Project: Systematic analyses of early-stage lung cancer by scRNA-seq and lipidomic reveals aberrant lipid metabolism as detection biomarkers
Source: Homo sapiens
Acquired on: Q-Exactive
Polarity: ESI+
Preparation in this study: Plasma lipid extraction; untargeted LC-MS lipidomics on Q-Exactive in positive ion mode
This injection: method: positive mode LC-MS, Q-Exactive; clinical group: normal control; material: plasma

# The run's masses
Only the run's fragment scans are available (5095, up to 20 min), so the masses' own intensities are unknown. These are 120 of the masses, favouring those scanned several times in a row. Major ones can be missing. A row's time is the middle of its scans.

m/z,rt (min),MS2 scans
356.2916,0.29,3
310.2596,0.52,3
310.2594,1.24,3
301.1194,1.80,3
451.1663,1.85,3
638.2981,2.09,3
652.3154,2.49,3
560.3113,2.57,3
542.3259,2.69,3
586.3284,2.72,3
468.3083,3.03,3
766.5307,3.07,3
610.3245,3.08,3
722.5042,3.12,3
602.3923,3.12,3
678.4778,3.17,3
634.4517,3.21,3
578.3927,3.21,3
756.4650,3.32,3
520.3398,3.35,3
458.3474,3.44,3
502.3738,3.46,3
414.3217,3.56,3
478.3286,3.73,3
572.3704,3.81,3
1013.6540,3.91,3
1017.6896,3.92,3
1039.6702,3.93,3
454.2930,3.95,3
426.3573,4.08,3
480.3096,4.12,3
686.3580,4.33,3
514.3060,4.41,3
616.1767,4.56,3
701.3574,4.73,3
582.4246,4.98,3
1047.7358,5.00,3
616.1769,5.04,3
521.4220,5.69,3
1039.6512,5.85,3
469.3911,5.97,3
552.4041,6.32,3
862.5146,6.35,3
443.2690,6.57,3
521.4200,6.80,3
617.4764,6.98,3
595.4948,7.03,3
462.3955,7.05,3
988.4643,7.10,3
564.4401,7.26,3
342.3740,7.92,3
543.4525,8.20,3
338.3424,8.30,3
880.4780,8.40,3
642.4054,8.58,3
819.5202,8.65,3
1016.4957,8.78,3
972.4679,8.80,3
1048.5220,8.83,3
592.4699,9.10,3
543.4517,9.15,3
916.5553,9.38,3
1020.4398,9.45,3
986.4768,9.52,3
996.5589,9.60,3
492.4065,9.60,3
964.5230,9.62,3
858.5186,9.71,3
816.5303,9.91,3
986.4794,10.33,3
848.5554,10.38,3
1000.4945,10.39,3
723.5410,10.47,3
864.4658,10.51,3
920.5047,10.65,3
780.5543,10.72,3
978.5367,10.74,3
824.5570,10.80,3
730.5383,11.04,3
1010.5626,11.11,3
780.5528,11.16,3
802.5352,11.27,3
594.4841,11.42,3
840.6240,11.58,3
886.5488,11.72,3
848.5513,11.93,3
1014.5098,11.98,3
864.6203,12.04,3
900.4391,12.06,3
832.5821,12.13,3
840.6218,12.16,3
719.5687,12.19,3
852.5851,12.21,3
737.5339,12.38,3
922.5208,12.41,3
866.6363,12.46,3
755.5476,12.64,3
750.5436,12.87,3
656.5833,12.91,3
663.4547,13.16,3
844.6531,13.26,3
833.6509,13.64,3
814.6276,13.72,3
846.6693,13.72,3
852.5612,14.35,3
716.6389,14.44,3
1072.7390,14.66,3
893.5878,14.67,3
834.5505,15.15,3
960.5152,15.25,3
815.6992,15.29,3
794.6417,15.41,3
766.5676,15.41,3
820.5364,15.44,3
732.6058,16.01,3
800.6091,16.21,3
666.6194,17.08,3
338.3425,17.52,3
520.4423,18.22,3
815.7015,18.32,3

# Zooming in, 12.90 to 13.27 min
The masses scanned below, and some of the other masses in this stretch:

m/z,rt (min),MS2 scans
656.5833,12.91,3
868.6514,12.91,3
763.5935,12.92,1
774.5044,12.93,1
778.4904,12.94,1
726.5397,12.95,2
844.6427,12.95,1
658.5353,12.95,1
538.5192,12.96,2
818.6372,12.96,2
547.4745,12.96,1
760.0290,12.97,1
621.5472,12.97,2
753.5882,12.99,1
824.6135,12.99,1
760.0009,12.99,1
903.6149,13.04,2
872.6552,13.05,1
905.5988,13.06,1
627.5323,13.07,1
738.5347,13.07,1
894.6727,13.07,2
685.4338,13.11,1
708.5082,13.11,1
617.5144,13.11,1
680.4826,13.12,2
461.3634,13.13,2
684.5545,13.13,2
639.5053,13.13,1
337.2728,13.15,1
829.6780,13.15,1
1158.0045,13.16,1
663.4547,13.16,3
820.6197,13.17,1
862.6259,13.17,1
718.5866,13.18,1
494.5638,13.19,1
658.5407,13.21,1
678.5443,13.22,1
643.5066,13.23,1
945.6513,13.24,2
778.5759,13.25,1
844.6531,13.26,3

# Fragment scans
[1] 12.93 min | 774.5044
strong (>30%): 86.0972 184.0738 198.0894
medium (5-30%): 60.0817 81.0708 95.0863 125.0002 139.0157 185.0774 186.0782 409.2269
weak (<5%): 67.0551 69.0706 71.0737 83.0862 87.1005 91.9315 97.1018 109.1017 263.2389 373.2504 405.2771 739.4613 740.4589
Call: [M+H]+ of PC 36:8, C44H72NO8P (rule-based lipid annotation).

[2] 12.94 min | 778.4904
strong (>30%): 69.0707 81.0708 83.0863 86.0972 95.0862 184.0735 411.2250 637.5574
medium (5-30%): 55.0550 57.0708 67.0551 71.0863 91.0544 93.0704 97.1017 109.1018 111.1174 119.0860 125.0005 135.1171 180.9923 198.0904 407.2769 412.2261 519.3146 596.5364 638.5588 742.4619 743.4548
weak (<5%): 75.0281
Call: Losses from the precursor: H2O + NH3 to 743.4548. Fragments with one fitting formula: 95.0862 C7H11+, 86.0972 C5H12N+, 83.0863 C6H11+, 81.0708 C6H9+, 69.0707 C5H9+.

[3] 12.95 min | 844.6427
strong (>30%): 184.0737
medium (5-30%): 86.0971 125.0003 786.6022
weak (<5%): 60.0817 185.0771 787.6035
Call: Best ion formula, uncertain: C47H91NO9P+. Class: Glycerophospholipids.

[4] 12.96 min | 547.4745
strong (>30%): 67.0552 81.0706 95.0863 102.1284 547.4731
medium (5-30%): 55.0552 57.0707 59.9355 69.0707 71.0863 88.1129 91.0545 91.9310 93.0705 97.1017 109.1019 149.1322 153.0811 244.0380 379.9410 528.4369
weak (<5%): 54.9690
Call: Fragments with one fitting formula: 102.1284 C6H16N+, 95.0863 C7H11+, 81.0706 C6H9+, 71.0863 C5H11+, 67.0552 C5H7+.

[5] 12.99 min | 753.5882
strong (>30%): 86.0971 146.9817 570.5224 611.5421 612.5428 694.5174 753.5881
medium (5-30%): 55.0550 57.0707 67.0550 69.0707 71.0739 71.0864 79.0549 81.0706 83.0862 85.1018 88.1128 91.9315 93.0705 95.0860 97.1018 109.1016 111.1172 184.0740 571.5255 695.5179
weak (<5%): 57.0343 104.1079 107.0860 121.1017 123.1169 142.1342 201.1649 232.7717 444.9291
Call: Losses from the precursor: C3H9N to 694.5174. Likely formula C41H83N2O6P ([M+Na]+, ion C41H83N2NaO6P+).

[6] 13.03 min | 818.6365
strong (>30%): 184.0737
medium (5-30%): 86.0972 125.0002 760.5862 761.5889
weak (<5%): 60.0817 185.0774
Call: Best ion formula, uncertain: C47H90NNaO6P+. Another ion of the same compound would help confirm this.

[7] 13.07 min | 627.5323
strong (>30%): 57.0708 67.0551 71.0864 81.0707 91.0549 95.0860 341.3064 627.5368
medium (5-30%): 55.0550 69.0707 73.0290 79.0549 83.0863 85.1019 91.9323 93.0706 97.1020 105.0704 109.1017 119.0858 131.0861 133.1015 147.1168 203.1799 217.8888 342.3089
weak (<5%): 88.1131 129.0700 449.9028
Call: Composition C39H72NaO4+; not identified further. Another ion of the same compound would help confirm this.

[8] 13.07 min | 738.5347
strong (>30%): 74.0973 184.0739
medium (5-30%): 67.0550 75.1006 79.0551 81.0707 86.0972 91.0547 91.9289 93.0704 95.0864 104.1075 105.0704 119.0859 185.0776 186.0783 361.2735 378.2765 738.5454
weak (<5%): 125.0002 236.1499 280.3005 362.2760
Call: Fragments with one fitting formula: 104.1075 C5H14NO+, 95.0864 C7H11+, 86.0972 C5H12N+, 81.0707 C6H9+, 74.0973 C4H12N+.

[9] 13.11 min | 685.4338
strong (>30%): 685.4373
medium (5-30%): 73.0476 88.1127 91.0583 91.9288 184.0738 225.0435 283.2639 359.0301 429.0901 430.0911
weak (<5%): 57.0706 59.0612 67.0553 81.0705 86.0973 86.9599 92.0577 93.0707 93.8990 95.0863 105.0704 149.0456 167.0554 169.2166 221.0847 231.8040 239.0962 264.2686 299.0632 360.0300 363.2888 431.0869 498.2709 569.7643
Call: Fragments with one fitting formula: 95.0863 C7H11+, 93.0707 C7H9+, 88.1127 C5H14N+, 86.0973 C5H12N+, 81.0705 C6H9+.

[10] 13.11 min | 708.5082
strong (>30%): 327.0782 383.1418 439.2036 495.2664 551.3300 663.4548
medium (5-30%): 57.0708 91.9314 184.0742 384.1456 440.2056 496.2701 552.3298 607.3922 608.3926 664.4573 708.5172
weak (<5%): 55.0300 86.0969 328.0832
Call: Losses from the precursor: C2H7N to 663.4548. Fragments with one fitting formula: 57.0708 C4H9+.

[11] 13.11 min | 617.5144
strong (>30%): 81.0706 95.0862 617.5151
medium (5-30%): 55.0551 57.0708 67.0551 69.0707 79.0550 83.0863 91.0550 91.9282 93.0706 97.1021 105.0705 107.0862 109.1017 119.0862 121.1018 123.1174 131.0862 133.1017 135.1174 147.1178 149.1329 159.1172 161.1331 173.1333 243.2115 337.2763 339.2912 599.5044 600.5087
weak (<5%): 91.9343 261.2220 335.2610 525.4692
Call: Losses from the precursor: H2O to 599.5044. Best ion formula, uncertain: C39H69O5+.

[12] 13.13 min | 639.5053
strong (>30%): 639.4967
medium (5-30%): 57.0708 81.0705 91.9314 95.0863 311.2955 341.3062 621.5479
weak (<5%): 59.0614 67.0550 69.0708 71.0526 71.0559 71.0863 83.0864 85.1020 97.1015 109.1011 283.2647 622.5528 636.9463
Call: Fragments with one fitting formula: 95.0863 C7H11+, 85.1020 C6H13+, 81.0705 C6H9+, 67.0550 C5H7+, 57.0708 C4H9+.

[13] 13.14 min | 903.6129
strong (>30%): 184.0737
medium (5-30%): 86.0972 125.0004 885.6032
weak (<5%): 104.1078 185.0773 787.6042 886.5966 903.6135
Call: Losses from the precursor: H2O to 885.6032. Fragments with one fitting formula: 86.0972 C5H12N+.

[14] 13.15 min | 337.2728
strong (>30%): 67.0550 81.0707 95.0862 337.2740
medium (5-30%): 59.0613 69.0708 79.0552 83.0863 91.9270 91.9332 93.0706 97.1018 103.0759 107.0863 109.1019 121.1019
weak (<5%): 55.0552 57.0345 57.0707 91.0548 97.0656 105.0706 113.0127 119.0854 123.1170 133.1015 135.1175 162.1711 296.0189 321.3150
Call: Tentatively the lipid MG 18:2 (C21H38O4, [M+H-H2O]+).

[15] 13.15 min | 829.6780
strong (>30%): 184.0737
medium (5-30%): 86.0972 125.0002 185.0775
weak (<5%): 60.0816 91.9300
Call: Best ion formula, uncertain: C47H94N2O7P+.

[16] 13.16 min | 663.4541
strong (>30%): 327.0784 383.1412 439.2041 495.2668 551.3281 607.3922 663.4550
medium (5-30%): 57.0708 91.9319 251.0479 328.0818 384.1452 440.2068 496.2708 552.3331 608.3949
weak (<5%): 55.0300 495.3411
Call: C42H63O4P, seen as [M+H]+. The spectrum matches Tris(2,4-di-tert-butylphenyl)phosphate, CC(C)(C)c1ccc(OP(=O)(Oc2ccc(C(C)(C)C)cc2C(C)(C)C)Oc2ccc(C(C)(C)C)cc2C(C)(C)C)c(C(C)(C)C)c1 (MSI level 2). Class: Organic phosphoric acids and derivatives.

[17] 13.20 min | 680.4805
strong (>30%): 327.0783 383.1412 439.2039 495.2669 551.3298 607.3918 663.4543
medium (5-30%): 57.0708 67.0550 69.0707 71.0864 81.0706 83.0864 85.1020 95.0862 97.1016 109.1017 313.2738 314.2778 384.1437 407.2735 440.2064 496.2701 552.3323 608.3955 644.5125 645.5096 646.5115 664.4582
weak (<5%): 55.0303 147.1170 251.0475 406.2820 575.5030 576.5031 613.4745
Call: Elutes with scan 16, and the two masses fit one molecule, C42H63O4P, as [M+H]+ there and [M+NH4]+ here. Losses from the precursor: NH3 to 663.4543. Likely Tris(2,4-di-tert-butylphenyl)phosphate, CC(C)(C)c1ccc(OP(=O)(Oc2ccc(C(C)(C)C)cc2C(C)(C)C)Oc2ccc(C(C)(C)C)cc2C(C)(C)C)c(C(C)(C)C)c1 (C42H63O4P, [M+NH4]+). Class: Organic phosphoric acids and derivatives.
Structure candidates for C42H63O4P [M+NH4]+, most likely first:
Tris(2,4-di-tert-butylphenyl)phosphate, CC(C)(C)c1ccc(OP(=O)(Oc2ccc(C(C)(C)C)cc2C(C)(C)C)Oc2ccc(C(C)(C)C)cc2C(C)(C)C)c(C(C)(C)C)c1 0.82
other 0.18

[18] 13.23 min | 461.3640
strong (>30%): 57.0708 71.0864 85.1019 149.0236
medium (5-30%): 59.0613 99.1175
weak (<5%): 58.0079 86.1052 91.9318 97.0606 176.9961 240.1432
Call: Tentatively CC(C)CCCCCCCCOC(=O)c1ccccc1C(=O)OCCCCCCCC(C)C or a related isomer (C29H48O4, [M+H]+). Class: Benzene and substituted derivatives.
Structure candidates for C29H48O4 [M+H]+, most likely first:
CC(C)CCCCCCCCOC(=O)c1ccccc1C(=O)OCCCCCCCC(C)C 0.11
1-O-decyl 2-O-undecyl benzene-1,2-dicarboxylate, CCCCCCCCCCCOC(=O)c1ccccc1C(=O)OCCCCCCCCCC 0.08
CC(C)CCCCCCCCCCOC(=O)c1ccccc1C(=O)OCCCCCC(C)C 0.05
1-O-decyl 2-O-(9-methyldecyl) benzene-1,2-dicarboxylate, CCCCCCCCCCOC(=O)c1ccccc1C(=O)OCCCCCCCCC(C)C 0.04
2-O-(8-methylnonyl) 1-O-undecyl benzene-1,2-dicarboxylate, CCCCCCCCCCCOC(=O)c1ccccc1C(=O)OCCCCCCCC(C)C 0.03
other 0.69

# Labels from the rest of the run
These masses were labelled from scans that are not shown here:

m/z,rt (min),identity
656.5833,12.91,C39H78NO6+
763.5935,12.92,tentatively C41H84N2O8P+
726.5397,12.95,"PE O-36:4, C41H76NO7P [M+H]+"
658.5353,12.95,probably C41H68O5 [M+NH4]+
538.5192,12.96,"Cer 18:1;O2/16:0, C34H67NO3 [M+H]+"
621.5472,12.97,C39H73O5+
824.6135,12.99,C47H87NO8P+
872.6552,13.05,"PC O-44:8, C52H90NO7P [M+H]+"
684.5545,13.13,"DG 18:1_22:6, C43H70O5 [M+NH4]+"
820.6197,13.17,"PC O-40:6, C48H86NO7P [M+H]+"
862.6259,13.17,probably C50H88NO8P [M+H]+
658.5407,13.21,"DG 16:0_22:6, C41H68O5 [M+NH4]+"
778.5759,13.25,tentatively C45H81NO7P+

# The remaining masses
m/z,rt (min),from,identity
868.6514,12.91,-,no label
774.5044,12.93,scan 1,"PC 36:8, C44H72NO8P [M+H]+"
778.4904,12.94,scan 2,no label
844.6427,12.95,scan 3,tentatively C47H91NO9P+
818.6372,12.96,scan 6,tentatively C47H90NNaO6P+
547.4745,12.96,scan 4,no label
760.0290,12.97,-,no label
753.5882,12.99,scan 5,probably C41H83N2O6P [M+Na]+
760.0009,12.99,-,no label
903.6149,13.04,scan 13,no label
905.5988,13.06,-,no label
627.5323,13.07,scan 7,probably C39H72NaO4+
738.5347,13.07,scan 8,no label
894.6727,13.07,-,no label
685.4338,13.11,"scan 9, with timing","probably [M+Na]+ of the molecule that gives 663.4547 (putatively Tris(2,4-di-tert-butylphenyl)phosphate), usually a lab contaminant"
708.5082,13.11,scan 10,no label
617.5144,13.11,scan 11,tentatively C39H69O5+
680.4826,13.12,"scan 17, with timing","probably [M+NH4]+ of the molecule that gives 663.4547 (putatively Tris(2,4-di-tert-butylphenyl)phosphate), usually a lab contaminant"
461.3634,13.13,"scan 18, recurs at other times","tentatively CC(C)CCCCCCCCOC(=O)c1ccccc1C(=O)OCCCCCCCC(C)C or an isomer, C29H48O4 [M+H]+, usually a lab contaminant (perhaps background, or a peak's tail)"
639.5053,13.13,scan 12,no label
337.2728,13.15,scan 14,"tentatively MG 18:2, C21H38O4 [M+H-H2O]+"
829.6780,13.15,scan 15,tentatively C47H94N2O7P+
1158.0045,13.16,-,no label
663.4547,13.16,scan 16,"putatively Tris(2,4-di-tert-butylphenyl)phosphate, C42H63O4P [M+H]+, usually a lab contaminant"
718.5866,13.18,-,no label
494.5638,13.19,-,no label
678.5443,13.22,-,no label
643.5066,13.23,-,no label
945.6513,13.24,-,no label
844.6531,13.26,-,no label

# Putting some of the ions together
- At 13.16 min, 3 masses probably come from one molecule, putatively Tris(2,4-di-tert-butylphenyl)phosphate (C42H63O4P), usually a lab contaminant: 663.4547 [M+H]+, 685.4338 [M+Na]+ and 680.4826 [M+NH4]+.